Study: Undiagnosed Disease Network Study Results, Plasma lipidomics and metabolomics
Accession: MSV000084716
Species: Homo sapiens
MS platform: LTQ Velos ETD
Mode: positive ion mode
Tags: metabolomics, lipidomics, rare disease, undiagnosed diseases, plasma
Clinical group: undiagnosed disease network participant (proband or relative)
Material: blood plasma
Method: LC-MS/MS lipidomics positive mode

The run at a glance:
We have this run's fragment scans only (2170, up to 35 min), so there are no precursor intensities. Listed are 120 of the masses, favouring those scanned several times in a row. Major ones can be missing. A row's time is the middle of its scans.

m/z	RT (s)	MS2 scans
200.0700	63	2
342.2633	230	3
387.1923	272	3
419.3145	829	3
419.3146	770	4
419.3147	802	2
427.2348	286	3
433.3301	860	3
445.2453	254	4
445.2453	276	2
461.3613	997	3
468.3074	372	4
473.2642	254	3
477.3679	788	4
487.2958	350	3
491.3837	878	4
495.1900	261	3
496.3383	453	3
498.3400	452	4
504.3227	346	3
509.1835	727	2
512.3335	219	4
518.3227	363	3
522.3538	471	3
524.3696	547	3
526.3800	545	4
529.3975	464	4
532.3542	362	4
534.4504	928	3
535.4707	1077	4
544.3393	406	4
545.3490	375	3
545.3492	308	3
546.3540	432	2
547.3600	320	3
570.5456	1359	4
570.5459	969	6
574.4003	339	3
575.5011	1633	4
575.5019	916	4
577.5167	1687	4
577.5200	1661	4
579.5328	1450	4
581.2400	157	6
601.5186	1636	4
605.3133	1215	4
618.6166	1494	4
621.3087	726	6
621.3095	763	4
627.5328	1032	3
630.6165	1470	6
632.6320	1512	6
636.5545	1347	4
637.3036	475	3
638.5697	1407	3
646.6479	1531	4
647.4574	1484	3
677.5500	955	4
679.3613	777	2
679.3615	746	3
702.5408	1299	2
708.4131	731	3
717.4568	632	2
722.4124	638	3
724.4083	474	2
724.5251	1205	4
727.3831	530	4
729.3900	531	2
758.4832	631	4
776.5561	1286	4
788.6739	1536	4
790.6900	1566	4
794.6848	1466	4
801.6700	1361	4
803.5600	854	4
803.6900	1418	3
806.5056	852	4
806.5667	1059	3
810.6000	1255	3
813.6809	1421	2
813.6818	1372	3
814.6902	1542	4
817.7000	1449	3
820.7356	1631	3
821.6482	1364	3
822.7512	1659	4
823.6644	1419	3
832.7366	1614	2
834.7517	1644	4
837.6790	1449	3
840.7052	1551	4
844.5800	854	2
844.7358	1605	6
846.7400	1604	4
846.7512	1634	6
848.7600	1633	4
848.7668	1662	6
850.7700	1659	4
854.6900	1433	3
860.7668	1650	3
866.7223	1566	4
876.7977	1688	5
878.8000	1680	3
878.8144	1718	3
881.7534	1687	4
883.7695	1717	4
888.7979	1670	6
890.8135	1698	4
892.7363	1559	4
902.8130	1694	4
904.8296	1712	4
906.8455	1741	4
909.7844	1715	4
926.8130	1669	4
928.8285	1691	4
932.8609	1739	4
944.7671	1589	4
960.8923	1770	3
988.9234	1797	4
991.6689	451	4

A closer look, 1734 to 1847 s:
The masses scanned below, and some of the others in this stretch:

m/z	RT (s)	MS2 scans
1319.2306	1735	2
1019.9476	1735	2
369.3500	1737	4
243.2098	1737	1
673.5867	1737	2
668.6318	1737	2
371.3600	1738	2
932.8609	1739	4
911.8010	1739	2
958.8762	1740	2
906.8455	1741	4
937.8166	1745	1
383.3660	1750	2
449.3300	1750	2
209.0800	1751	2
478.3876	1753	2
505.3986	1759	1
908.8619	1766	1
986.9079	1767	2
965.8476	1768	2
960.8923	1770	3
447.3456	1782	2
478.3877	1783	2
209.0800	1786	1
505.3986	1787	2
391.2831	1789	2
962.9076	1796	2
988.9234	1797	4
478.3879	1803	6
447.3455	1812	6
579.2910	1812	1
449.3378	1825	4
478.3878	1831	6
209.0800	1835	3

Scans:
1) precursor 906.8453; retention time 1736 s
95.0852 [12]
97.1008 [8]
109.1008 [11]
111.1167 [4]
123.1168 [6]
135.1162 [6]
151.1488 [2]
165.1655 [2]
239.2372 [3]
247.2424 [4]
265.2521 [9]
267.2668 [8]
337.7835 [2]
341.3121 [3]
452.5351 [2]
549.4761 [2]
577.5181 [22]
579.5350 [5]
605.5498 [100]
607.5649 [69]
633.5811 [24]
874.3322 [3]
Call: triacylglycerol; TG 54:1; C57H108O6; [M+NH4]+.
Fragment ions:
95.0852 C7H11+
97.1008 C7H13+
109.1008 C8H13+
123.1168 C9H15+
135.1162 C10H15+
265.2521 C18H33O+
267.2668 C18H35O+
577.5181 C37H69O4+
579.5350 C37H71O4+
605.5498 C39H73O4+
607.5649 C39H75O4+
633.5811 C41H77O4+

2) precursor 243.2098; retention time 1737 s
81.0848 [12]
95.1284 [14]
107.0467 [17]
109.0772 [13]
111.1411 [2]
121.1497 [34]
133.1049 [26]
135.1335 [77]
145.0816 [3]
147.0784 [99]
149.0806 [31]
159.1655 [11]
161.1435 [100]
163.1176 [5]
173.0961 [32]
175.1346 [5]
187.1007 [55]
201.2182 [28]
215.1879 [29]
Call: Composition C18H27+; not identified further. A better scan would help confirm this. Some main peaks are unassigned, so the spectrum may be mixed.

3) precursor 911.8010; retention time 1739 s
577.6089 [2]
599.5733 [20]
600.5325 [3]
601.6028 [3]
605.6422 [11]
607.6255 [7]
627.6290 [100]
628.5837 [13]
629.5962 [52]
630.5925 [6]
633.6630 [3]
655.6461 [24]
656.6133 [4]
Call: Comes out with scan 1, and together they fit one molecule, C57H108O6, as [M+NH4]+ there and [M+Na]+ here. So this ion is probably C57H108NaO6+.
Fragment ions:
627.6290 C40H83O4+

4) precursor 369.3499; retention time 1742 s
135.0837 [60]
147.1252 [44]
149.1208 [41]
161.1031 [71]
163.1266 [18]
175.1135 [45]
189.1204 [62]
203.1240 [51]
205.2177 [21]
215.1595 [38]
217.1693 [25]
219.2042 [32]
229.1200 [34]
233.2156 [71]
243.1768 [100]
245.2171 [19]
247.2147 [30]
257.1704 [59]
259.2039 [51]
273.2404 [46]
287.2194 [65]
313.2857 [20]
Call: Composition C27H45+; not identified further. A better scan would help confirm this. Some main peaks are unassigned, so the spectrum may be mixed.

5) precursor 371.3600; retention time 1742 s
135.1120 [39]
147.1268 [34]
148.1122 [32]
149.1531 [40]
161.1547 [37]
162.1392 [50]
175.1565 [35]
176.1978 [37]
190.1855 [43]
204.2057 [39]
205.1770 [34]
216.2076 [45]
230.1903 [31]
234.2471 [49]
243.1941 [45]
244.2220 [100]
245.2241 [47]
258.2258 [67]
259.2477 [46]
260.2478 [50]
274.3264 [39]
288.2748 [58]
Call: Small ions: 148.1122 C10H14N+, 135.1120 C5H15N2O2+. Formula: undetermined. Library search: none.

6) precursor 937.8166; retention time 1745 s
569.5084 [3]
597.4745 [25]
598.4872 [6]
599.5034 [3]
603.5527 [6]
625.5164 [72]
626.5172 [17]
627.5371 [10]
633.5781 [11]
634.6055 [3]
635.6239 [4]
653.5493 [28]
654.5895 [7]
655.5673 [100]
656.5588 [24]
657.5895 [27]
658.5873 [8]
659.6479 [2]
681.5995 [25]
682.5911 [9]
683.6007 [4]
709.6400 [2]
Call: Ion C59H110NaO6+, likely [M+Na]+ of C59H110O6; structure open. Likely class: Glycerolipids. A better scan would help confirm this.
Fragment ions:
603.5527 C36H75O6+
625.5164 C39H70NaO4+
653.5493 C41H74NaO4+
655.5673 C43H75O4+

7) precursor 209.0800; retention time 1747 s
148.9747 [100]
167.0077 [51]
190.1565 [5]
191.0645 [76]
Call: Tentative composition C11H13O4+. Some main peaks are unassigned, so the spectrum may be mixed.

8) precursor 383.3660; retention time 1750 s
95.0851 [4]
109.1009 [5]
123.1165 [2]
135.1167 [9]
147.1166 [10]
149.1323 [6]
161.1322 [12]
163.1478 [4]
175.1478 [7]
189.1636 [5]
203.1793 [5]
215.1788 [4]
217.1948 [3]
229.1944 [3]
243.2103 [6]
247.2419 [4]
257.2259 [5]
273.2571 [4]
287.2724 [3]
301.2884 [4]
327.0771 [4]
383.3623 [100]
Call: Tentative formulas, best first: C28H47+ 0.86. Assuming C28H47+: fragments: 301.2884 C22H37+, 287.2724 C21H35+, 273.2571 C20H33+, 257.2259 C19H29+, 247.2419 C18H31+, 243.2103 C18H27+, 229.1944 C17H25+, 217.1948 C16H25+, 215.1788 C16H23+, 203.1793 C15H23+, 189.1636 C14H21+, 175.1478 C13H19+, 163.1478 C12H19+, 161.1322 C12H17+, 149.1323 C11H17+, 147.1166 C11H15+, 135.1167 C10H15+, 123.1165 C9H15+, 109.1009 C8H13+, 95.0851 C7H11+. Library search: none.

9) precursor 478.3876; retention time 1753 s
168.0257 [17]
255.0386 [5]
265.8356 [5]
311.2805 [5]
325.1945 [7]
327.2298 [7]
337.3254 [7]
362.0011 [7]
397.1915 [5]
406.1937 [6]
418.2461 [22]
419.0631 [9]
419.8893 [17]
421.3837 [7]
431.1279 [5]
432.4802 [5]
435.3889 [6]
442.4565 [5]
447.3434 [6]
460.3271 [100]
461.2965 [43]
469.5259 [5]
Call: Tentative composition C29H52NO4+. A better scan would help confirm this. Some main peaks are unassigned, so the spectrum may be mixed.

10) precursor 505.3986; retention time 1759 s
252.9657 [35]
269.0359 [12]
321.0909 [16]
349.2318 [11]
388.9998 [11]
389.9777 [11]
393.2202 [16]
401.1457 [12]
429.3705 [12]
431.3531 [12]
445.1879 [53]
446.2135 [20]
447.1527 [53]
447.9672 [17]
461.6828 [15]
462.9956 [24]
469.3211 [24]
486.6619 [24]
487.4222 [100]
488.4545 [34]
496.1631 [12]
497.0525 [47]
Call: Tentative composition C30H53N2O4+. A better scan would help confirm this. Some main peaks are unassigned, so the spectrum may be mixed.

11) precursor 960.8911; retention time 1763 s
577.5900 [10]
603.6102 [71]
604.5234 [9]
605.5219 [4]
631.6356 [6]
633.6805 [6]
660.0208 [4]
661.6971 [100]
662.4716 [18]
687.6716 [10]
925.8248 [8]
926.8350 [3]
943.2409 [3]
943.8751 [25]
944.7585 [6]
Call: Tentative composition C61H118NO6+. A better scan would help confirm this.

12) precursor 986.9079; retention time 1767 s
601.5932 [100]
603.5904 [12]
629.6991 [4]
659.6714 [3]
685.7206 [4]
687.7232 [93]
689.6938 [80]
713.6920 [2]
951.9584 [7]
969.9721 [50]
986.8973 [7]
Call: Tentative composition C63H120NO6+.
Fragment ions:
601.5932 C41H77O2+

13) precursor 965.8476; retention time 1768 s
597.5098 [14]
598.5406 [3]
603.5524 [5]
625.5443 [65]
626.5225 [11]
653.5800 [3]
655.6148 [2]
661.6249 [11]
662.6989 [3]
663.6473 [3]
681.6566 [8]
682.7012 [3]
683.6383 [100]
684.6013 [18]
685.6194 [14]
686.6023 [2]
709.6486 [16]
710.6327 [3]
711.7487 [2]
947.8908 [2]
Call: Composition C61H114NaO6+; not identified further. A better scan would help confirm this.

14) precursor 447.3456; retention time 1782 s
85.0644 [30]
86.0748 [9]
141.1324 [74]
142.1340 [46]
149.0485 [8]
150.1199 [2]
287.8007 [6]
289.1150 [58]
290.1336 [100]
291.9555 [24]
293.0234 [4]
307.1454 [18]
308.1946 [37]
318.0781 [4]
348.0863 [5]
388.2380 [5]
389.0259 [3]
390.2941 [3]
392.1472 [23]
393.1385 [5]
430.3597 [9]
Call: Tentative composition C28H47O4+. Some main peaks are unassigned, so the spectrum may be mixed.

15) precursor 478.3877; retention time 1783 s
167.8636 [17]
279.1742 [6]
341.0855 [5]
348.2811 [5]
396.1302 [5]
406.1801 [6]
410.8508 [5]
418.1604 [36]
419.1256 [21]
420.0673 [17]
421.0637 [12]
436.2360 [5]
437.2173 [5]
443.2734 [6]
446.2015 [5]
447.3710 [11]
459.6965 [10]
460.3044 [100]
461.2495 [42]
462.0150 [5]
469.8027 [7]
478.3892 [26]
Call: Tentative composition C29H52NO4+. A better scan would help confirm this. Some main peaks are unassigned, so the spectrum may be mixed.

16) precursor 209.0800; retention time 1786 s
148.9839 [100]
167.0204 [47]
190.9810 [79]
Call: Tentative composition C11H13O4+. Some main peaks are unassigned, so the spectrum may be mixed.

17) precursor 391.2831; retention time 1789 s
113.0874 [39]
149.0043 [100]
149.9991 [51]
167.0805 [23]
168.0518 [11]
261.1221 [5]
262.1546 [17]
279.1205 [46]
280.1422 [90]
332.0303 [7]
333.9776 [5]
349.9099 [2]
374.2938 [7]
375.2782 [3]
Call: Tentative composition C24H39O4+. A better scan would help confirm this. Some main peaks are unassigned, so the spectrum may be mixed.

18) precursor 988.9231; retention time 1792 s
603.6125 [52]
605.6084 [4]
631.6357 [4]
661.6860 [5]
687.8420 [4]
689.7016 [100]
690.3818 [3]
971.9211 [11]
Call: Composition C63H122NO6+; not identified further. Likely class: Glycerolipids. A better scan would help confirm this.
Fragment ions:
631.6357 C43H83O2+
661.6860 C45H89O2+
971.9211 C63H121NO5+•

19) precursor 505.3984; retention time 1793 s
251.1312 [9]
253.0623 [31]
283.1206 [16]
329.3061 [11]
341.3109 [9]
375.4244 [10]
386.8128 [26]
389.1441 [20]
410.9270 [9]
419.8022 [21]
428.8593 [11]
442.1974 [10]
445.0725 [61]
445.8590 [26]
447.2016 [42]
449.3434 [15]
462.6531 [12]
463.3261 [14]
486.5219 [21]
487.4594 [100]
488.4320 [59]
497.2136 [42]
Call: Tentative composition C30H53N2O4+. A better scan would help confirm this. Some main peaks are unassigned, so the spectrum may be mixed.

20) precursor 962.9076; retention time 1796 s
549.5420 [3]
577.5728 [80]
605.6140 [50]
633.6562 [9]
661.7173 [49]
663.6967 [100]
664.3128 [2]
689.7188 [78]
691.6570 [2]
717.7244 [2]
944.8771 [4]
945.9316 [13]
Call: Tentative composition C61H120NO6+.

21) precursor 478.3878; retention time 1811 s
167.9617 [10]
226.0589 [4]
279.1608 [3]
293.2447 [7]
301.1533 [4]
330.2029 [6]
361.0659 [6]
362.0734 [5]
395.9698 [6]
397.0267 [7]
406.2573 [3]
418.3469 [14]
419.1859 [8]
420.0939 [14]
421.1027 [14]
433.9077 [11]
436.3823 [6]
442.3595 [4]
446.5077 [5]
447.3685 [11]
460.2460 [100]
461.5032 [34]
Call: Tentative composition C29H52NO4+. A better scan would help confirm this. Some main peaks are unassigned, so the spectrum may be mixed.

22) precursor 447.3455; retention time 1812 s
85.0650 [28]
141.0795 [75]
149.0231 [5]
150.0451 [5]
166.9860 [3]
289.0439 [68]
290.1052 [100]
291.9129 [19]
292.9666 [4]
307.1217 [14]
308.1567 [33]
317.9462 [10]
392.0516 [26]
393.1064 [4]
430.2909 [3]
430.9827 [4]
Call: Tentative composition C28H47O4+. Some main peaks are unassigned, so the spectrum may be mixed.

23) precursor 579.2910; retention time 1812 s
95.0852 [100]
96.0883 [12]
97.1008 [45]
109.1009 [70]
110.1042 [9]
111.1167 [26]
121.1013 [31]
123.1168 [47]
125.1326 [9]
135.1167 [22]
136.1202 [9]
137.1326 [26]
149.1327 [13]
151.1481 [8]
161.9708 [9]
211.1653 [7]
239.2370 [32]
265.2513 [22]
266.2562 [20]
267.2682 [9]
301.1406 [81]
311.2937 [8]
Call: Tentative composition C32H44NaO8+. A better scan would help confirm this.
Fragment ions:
95.0852 C7H11+
97.1008 C7H13+
109.1009 C8H13+
111.1167 C8H15+
121.1013 C9H13+
123.1168 C9H15+
125.1326 C9H17+
135.1167 C10H15+
137.1326 C10H17+
149.1327 C11H17+
151.1481 C11H19+
239.2370 C16H31O+
265.2513 C18H33O+
267.2682 C18H35O+
301.1406 C16H22NaO4+
311.2937 C20H39O2+

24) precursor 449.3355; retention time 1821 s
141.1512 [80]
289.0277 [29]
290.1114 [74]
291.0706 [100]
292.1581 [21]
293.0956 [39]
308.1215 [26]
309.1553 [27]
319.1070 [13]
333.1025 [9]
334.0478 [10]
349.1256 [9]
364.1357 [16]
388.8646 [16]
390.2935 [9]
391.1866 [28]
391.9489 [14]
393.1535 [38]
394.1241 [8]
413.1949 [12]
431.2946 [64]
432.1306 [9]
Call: Tentative composition C26H45N2O4+. A better scan would help confirm this. Some main peaks are unassigned, so the spectrum may be mixed.

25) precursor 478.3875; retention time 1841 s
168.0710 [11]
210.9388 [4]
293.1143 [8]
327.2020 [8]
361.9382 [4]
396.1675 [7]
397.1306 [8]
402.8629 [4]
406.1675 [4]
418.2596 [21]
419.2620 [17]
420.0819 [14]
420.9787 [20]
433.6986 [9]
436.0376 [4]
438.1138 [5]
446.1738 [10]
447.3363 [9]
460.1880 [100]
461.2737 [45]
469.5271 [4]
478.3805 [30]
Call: Tentative composition C29H52NO4+. A better scan would help confirm this. Some main peaks are unassigned, so the spectrum may be mixed.

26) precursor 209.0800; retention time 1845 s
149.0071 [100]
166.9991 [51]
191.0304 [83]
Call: Tentative composition C11H13O4+. A better scan would help confirm this. Some main peaks are unassigned, so the spectrum may be mixed.

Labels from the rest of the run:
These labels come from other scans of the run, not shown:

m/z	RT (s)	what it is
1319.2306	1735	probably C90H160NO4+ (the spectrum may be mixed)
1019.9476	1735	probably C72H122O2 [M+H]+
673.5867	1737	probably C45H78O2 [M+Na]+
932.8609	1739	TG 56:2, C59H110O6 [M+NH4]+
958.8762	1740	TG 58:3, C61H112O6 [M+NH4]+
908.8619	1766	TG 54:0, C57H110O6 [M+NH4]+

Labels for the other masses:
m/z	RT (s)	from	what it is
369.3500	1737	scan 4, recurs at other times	probably C27H45+ (the spectrum may be mixed) (perhaps background, or a peak's tail)
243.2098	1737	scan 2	probably C18H27+ (the spectrum may be mixed)
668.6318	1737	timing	probably [M+NH4]+ of the molecule that gives 673.5867 (C45H78O2)
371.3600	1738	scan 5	not assigned
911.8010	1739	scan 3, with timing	probably [M+Na]+ of the molecule that gives 906.8455 (TG 54:1)
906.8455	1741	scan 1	TG 54:1, C57H108O6 [M+NH4]+
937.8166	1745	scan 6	probably C59H110O6 [M+Na]+
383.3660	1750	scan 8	not assigned
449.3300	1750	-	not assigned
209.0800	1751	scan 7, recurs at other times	tentatively C11H13O4+ (the spectrum may be mixed) (perhaps background, or a peak's tail)
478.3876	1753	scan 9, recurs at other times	tentatively C29H52NO4+ (the spectrum may be mixed) (perhaps background, or a peak's tail)
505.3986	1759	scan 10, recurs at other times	tentatively C30H53N2O4+ (the spectrum may be mixed) (perhaps background, or a peak's tail)
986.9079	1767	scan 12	tentatively C63H120NO6+
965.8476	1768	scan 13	probably C61H114NaO6+
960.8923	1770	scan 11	tentatively C61H118NO6+
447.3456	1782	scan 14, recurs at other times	tentatively C28H47O4+ (the spectrum may be mixed) (perhaps background, or a peak's tail)
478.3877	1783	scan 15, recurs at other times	tentatively C29H52NO4+ (the spectrum may be mixed) (perhaps background, or a peak's tail)
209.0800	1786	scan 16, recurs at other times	tentatively C11H13O4+ (the spectrum may be mixed) (perhaps background, or a peak's tail)
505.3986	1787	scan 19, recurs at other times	tentatively C30H53N2O4+ (the spectrum may be mixed) (perhaps background, or a peak's tail)
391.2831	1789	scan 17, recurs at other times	tentatively C24H39O4+ (the spectrum may be mixed) (perhaps background, or a peak's tail)
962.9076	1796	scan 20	tentatively C61H120NO6+
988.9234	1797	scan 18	probably C63H122NO6+
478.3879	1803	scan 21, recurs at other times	tentatively C29H52NO4+ (the spectrum may be mixed) (perhaps background, or a peak's tail)
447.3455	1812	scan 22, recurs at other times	tentatively C28H47O4+ (the spectrum may be mixed) (perhaps background, or a peak's tail)
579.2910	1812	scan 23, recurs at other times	tentatively C32H44NaO8+ (perhaps background, or a peak's tail)
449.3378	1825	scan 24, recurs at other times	tentatively C26H45N2O4+ (the spectrum may be mixed) (perhaps background, or a peak's tail)
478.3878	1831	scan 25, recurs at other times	tentatively C29H52NO4+ (the spectrum may be mixed) (perhaps background, or a peak's tail)
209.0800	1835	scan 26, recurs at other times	tentatively C11H13O4+ (the spectrum may be mixed) (perhaps background, or a peak's tail)

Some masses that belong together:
- At 1737 s, 2 masses probably come from one molecule, C45H78O2: 673.5867 [M+Na]+ and 668.6318 [M+NH4]+.
- At 1741 s, 2 masses probably come from one molecule, TG 54:1 (C57H108O6): 906.8455 [M+NH4]+ and 911.8010 [M+Na]+.